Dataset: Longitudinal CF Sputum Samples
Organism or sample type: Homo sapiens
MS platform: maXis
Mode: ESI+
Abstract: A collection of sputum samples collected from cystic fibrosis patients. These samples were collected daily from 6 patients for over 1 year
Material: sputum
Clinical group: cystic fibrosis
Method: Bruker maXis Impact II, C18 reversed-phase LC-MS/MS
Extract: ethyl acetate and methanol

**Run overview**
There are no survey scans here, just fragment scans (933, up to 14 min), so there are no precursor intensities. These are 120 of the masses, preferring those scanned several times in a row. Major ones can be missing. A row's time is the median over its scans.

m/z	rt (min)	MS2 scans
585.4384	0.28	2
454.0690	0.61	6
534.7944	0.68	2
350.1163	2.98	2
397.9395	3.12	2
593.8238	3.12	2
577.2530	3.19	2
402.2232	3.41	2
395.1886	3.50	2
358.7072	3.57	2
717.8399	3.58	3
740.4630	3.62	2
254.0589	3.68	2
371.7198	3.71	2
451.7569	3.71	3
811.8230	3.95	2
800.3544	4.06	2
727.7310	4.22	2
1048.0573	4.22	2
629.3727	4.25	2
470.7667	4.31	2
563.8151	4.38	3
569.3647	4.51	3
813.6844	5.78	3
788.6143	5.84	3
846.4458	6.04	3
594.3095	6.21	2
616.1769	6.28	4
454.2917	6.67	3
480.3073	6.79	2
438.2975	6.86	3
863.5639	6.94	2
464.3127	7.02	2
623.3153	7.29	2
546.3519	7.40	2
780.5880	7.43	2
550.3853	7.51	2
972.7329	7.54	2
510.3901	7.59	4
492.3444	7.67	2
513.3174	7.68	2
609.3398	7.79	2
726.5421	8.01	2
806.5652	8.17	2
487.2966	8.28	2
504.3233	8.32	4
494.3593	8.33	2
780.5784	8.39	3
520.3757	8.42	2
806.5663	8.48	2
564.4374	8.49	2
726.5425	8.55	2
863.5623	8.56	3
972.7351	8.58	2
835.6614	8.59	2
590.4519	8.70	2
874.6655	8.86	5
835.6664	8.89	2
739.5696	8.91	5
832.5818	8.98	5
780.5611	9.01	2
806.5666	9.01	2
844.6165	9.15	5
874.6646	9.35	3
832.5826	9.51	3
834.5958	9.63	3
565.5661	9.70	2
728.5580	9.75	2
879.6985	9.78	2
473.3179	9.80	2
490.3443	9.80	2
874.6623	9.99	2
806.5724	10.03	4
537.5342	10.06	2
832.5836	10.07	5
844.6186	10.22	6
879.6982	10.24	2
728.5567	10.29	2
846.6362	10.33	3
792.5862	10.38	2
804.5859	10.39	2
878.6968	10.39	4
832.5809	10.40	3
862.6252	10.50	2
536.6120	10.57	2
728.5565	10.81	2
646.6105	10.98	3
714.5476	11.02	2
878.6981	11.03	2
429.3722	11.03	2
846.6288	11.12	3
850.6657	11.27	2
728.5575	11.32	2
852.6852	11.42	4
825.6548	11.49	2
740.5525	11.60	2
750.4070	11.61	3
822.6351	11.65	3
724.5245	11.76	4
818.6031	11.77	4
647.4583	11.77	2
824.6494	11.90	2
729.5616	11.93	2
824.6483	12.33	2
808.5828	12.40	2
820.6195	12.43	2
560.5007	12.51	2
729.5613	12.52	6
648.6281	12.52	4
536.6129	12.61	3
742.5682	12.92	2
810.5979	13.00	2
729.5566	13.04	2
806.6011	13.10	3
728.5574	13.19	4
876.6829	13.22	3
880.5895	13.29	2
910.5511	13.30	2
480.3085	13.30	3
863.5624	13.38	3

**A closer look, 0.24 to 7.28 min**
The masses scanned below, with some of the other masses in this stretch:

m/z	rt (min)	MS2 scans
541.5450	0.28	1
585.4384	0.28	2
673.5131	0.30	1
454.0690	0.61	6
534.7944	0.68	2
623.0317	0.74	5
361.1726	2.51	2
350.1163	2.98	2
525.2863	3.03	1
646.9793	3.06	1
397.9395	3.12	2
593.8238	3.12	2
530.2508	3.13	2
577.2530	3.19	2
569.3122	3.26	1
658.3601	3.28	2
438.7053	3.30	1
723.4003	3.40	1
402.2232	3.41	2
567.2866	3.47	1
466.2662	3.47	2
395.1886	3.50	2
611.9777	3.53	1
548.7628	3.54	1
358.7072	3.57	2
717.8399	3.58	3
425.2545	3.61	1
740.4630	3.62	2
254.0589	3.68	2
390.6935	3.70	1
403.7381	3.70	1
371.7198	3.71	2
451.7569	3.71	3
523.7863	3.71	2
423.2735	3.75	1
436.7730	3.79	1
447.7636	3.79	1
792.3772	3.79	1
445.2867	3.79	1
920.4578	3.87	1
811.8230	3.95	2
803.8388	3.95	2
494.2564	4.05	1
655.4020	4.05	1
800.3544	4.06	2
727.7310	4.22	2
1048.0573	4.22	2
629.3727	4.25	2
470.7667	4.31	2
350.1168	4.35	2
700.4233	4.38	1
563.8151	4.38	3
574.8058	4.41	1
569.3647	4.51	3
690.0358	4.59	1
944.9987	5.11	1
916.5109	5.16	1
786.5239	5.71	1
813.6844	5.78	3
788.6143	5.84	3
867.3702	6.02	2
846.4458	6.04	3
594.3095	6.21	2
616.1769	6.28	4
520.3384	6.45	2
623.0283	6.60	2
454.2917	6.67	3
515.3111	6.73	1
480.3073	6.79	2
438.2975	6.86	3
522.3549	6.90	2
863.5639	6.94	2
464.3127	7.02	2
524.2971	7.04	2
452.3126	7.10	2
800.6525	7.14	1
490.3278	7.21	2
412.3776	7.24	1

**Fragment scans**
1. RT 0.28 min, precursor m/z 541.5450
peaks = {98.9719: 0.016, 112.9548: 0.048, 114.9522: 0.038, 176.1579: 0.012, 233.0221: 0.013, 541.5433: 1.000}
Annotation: Reads as inorganic or metal-containing ion. (p = 0.65)

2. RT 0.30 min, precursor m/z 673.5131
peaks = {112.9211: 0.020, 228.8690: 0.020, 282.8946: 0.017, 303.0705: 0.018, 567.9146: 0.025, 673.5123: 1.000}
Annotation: Reads as inorganic or metal-containing ion. (p = 0.65)

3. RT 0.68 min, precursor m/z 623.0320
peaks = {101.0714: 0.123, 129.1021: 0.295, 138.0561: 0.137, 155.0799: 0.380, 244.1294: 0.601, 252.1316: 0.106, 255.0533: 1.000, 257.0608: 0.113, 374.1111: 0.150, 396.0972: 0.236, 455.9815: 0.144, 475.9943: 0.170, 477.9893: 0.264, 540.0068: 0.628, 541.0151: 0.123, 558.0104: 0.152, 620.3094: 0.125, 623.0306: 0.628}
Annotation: Low-mass fragments fit 129.1021 C6H13N2O+.

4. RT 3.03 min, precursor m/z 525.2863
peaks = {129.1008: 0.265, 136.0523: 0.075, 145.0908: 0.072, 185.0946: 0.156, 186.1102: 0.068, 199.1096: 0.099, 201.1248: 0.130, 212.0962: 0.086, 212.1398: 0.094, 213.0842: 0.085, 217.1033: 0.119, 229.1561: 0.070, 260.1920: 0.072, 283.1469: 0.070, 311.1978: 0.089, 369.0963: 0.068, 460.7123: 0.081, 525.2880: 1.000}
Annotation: Not annotated.

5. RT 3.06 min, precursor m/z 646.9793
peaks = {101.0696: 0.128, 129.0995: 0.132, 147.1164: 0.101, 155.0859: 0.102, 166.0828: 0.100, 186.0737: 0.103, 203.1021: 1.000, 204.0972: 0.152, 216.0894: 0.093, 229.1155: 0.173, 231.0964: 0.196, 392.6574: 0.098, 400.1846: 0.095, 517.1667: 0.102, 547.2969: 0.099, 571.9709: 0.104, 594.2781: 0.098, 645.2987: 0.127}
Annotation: Low-mass fragments fit 147.1164 C11H15+.

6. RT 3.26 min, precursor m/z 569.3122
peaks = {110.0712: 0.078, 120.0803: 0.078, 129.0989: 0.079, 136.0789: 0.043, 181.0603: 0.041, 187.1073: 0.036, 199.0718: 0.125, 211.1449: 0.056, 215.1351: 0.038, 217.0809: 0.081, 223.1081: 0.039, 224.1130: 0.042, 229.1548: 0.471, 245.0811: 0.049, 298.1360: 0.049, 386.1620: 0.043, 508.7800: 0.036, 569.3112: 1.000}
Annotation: Low-mass fragments fit 120.0803 C8H10N+, 110.0712 C5H8N3+.

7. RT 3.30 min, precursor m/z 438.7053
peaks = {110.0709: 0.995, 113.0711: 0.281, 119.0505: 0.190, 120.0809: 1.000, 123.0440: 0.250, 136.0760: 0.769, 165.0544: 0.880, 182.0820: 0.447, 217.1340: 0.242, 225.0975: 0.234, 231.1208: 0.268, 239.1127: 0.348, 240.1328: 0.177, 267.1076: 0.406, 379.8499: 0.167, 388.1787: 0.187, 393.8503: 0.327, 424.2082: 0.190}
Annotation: Low-mass fragments fit 136.0760 C8H10NO+, 123.0440 C7H7O2+, 120.0809 C8H10N+, 113.0711 C5H9N2O+, 110.0709 C5H8N3+.

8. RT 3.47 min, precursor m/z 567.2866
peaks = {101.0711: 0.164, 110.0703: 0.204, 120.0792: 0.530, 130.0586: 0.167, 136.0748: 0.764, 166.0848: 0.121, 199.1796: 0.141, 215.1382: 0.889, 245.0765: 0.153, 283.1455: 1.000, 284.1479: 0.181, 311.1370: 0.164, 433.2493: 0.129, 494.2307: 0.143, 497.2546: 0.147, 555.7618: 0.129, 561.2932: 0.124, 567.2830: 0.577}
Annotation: Low-mass fragments fit 101.0711 C4H9N2O+.

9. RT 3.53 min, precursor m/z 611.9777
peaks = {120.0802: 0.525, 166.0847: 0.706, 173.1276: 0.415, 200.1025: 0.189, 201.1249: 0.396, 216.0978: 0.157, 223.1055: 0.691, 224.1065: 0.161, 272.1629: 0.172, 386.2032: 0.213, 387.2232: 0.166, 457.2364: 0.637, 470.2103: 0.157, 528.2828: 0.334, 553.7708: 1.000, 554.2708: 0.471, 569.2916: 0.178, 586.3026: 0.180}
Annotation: Low-mass fragments fit 120.0802 C8H10N+.

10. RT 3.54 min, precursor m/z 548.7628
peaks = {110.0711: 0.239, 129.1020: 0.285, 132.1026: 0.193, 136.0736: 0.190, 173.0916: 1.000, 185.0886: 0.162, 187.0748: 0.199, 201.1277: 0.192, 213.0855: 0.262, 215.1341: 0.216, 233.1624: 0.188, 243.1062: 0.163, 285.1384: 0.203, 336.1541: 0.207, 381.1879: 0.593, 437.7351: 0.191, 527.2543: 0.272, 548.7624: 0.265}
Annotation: Low-mass fragments fit 173.0916 C7H13N2O3+, 129.1020 C6H13N2O+, 110.0711 C5H8N3+.

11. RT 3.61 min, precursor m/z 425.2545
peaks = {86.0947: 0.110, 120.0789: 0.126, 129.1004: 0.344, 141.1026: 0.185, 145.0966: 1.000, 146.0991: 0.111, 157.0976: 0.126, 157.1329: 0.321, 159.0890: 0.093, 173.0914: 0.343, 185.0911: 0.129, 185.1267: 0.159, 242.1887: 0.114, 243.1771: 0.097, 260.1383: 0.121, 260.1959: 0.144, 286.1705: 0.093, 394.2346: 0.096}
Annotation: Low-mass fragments fit 173.0914 C7H13N2O3+, 157.1329 C8H17N2O+, 145.0966 C6H13N2O2+, 141.1026 C7H13N2O+.

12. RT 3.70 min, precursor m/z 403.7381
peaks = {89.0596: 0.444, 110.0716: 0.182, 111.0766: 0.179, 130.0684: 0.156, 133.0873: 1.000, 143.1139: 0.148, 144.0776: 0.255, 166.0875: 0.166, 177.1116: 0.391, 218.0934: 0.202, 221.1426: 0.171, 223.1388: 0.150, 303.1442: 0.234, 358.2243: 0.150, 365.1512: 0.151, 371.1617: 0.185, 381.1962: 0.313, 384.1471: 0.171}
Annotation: Low-mass fragments fit 110.0716 C5H8N3+, 89.0596 C4H9O2+.

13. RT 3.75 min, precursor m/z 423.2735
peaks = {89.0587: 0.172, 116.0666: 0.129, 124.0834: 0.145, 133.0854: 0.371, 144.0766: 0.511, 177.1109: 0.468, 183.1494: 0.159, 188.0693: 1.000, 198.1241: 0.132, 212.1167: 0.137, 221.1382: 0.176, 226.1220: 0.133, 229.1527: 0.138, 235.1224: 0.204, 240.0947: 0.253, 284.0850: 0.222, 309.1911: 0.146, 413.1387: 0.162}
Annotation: Low-mass fragments fit 144.0766 C5H10N3O2+, 133.0854 C6H13O3+.

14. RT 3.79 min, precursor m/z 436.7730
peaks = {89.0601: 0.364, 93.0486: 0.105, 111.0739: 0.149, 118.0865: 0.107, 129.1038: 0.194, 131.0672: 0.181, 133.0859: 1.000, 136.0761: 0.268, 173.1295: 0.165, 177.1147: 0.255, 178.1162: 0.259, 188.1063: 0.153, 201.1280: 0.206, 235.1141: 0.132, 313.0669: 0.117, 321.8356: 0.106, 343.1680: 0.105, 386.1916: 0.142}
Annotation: Low-mass fragments fit 133.0859 C6H13O3+, 118.0865 C5H12NO2+, 89.0601 C4H9O2+.

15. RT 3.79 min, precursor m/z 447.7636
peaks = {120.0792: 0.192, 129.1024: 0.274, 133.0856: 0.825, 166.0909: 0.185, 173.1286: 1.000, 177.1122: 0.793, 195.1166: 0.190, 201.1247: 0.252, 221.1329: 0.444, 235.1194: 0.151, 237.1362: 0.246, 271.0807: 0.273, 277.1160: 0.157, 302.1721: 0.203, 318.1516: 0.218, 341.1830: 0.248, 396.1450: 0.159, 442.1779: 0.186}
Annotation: Low-mass fragments fit 173.1286 C8H17N2O2+, 133.0856 C6H13O3+, 129.1024 C6H13N2O+.

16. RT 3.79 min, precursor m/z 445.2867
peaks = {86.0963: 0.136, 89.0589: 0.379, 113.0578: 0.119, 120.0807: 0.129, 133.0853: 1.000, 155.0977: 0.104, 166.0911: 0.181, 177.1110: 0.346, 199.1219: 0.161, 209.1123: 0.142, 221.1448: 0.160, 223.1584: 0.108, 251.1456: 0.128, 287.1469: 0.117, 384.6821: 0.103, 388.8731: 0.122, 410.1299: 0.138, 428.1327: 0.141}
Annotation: Low-mass fragments fit 133.0853 C6H13O3+, 120.0807 C8H10N+, 86.0963 C5H12N+.

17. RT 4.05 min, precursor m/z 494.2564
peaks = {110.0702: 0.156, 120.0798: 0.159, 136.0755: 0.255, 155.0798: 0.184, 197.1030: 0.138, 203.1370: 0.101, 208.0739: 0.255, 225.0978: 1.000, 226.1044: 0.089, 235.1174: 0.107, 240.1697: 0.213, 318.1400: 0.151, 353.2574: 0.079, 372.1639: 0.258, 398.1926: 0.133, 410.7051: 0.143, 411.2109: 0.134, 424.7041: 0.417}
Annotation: Low-mass fragments fit 136.0755 C8H10NO+.

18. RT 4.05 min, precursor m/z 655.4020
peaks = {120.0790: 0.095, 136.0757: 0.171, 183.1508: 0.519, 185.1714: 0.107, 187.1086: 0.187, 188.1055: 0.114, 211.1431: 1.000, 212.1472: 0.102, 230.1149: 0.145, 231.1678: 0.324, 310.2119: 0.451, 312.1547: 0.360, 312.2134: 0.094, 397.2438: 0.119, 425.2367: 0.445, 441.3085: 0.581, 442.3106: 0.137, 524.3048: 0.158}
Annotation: Likely formula C31H54N6O9 ([M+H]+, ion C31H55N6O9+). (p = 0.95). Likely class: Polypeptides.
Fragment ions:
- 136.0757 C8H10NO+
- 188.1055 C10H12N4+•
- 211.1431 C11H19N2O2+
- 310.2119 C16H28N3O3+
- 312.1547 C14H22N3O5+

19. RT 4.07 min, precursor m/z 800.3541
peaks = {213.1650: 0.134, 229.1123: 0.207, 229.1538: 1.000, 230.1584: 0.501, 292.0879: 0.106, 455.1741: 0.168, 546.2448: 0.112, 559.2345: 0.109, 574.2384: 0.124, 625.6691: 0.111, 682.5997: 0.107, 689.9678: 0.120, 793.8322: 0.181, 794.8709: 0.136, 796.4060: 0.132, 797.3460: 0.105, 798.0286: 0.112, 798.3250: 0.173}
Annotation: Unassigned.

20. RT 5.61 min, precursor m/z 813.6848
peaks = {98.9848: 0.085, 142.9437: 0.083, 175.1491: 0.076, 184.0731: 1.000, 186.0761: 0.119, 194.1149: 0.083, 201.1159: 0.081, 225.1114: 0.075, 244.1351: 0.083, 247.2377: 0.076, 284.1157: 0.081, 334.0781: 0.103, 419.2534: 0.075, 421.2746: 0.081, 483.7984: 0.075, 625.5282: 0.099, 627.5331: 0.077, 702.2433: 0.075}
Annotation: SM 42:2;O2, C47H93N2O6P, [M+H]+; sphingomyelin by its class-specific fragments.
Fragment ions:
- 98.9848 H4O4P+
- 247.2377 C13H31N2O2+
- 625.5282 C33H74N2O6P+ (C14H20 lost)

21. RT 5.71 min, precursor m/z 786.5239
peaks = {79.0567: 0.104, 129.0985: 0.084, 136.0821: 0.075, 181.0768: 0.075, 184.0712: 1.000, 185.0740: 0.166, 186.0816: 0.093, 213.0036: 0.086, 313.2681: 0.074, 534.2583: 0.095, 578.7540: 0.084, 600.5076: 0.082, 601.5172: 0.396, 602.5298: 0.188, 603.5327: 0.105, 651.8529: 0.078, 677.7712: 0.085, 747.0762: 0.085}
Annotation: phosphatidylserine; PS 36:3; C42H76NO10P; [M+H]+.
Fragment ions:
- 213.0036 C8H5O7+
- 601.5172 C39H69O4+ (C3H8NO6P lost)
- 603.5327 C39H71O4+ (C3H6NO6P lost)

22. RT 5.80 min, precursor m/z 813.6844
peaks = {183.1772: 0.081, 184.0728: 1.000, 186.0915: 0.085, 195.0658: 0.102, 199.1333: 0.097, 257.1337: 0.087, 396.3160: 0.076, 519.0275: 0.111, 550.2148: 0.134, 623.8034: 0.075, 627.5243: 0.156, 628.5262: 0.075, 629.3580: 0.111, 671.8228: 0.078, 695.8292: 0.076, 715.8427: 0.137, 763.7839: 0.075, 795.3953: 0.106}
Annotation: [M+H]+ of SM 42:2;O2, C47H93N2O6P (rule-based lipid annotation).
Fragment ions:
- 186.0915 C12H12NO+
- 199.1333 C11H19O3+

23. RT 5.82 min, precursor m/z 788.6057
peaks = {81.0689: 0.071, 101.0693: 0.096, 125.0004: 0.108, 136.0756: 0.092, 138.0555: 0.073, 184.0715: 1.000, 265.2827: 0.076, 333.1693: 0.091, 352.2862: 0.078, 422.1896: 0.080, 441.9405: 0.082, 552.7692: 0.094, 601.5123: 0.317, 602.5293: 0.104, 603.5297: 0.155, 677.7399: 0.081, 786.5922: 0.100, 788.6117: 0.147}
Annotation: Tentative composition C44H85NO8P+. What was isolated is the M+2 isotope of that ion.

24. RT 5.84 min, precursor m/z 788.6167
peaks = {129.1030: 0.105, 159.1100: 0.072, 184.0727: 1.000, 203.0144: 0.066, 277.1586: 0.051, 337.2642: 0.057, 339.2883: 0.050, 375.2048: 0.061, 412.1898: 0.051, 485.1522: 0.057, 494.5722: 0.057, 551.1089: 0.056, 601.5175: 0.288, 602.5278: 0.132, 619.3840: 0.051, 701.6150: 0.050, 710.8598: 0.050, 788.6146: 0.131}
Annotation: Lipid: PC 36:1 (C44H86NO8P, [M+H]+).
Fragment ions:
- 277.1586 C20H21O+
- 339.2883 C21H39O3+
- 602.5278 C35H73NO4P+ (C9H14O4 lost)
- 788.6146 precursor

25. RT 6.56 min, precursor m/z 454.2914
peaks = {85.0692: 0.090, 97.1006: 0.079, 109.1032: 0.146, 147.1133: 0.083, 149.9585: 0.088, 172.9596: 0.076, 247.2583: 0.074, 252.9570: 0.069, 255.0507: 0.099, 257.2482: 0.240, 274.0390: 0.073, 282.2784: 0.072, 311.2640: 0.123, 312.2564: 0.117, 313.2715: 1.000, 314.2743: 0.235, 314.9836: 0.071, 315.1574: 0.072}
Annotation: [M+H]+ of LPE 16:0, C21H44NO7P (rule-based lipid annotation).
Fragment ions:
- 97.1006 C7H13+
- 149.9585 C2HNO5P+
- 282.2784 C18H36NO+ (C3H9O6P lost)

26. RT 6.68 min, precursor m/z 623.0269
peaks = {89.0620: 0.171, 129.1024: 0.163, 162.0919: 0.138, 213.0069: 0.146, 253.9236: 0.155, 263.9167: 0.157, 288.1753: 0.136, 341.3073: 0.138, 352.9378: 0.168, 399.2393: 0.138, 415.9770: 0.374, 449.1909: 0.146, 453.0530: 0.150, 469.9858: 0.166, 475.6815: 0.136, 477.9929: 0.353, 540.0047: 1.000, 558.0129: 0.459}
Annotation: Reads as inorganic or metal-containing ion. A better scan would help confirm this. (p = 0.72)

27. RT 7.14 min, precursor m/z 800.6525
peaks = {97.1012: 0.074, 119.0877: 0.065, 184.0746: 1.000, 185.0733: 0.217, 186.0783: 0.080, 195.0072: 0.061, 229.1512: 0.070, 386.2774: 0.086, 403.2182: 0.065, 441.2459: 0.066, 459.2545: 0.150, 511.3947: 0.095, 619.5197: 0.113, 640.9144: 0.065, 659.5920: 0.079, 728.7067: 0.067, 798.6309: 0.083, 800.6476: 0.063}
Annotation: Tentatively the lipid PC O-38:2 (C46H90NO7P, [M+H]+). A better scan would help confirm this. (p = 0.69).
Fragment ions:
- 97.1012 C7H13+
- 800.6476 precursor

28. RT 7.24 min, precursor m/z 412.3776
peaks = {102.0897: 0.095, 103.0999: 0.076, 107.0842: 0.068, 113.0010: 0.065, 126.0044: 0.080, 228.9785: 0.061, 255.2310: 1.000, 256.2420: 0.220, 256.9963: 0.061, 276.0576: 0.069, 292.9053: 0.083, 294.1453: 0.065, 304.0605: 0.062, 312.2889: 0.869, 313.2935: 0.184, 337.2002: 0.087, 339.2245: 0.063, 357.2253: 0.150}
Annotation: The ion is C25H50NO3+. (p = 0.98).
Fragment ions:
- 255.2310 C16H31O2+ (C9H19NO lost)
- 312.2889 C19H38NO2+ (C6H12O lost)

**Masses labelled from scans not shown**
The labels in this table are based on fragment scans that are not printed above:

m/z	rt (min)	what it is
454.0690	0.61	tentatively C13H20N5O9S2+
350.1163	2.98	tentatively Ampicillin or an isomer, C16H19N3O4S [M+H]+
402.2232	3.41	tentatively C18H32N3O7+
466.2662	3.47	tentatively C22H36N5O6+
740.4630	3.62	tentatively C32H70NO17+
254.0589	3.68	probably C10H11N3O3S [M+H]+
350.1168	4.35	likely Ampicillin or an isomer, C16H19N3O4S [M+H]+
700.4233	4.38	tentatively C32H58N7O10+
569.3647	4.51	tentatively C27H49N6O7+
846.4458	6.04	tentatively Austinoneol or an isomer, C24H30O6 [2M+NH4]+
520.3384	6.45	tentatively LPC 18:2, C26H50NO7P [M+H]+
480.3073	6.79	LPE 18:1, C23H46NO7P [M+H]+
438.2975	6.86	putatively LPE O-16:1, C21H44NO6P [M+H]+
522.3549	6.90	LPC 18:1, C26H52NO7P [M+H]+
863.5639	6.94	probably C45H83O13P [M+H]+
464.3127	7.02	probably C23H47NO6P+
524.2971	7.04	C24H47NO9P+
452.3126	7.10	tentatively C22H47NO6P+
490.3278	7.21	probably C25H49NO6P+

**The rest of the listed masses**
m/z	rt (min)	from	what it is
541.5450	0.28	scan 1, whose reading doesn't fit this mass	unassigned
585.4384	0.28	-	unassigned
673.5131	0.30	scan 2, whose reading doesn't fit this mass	unassigned
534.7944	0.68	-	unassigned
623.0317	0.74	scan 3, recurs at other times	unassigned (perhaps background, or a peak's tail)
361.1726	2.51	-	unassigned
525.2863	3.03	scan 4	unassigned
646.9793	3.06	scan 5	unassigned
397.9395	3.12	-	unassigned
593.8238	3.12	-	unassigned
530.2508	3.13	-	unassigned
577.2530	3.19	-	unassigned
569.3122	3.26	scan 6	unassigned
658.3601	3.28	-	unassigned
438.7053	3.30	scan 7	unassigned
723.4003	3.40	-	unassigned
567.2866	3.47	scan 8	unassigned
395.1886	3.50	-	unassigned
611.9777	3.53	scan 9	unassigned
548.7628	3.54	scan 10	unassigned
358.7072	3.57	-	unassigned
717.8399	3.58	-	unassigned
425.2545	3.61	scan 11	unassigned
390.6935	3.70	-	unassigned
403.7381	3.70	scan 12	unassigned
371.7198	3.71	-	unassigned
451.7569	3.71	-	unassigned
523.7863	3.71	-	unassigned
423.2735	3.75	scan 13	unassigned
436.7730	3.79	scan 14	unassigned
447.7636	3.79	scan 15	unassigned
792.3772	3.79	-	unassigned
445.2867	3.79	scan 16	unassigned
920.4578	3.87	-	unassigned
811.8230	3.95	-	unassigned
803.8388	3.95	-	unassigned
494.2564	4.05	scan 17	unassigned
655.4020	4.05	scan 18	probably C31H54N6O9 [M+H]+
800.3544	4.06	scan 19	unassigned
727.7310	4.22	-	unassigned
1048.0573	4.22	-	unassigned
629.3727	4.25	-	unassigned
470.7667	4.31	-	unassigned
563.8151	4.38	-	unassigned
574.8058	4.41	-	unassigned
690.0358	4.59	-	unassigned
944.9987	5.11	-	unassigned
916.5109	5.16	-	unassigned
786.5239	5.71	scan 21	PS 36:3, C42H76NO10P [M+H]+
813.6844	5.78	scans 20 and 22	SM 42:2;O2, C47H93N2O6P [M+H]+
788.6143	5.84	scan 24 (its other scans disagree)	PC 36:1, C44H86NO8P [M+H]+
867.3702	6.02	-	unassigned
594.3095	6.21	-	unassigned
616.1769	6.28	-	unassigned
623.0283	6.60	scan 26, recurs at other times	probably an inorganic or metal-containing ion (perhaps background, or a peak's tail)
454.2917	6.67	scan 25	LPE 16:0, C21H44NO7P [M+H]+
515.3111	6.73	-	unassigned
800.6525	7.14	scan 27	tentatively PC O-38:2, C46H90NO7P [M+H]+
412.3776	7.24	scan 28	C25H50NO3+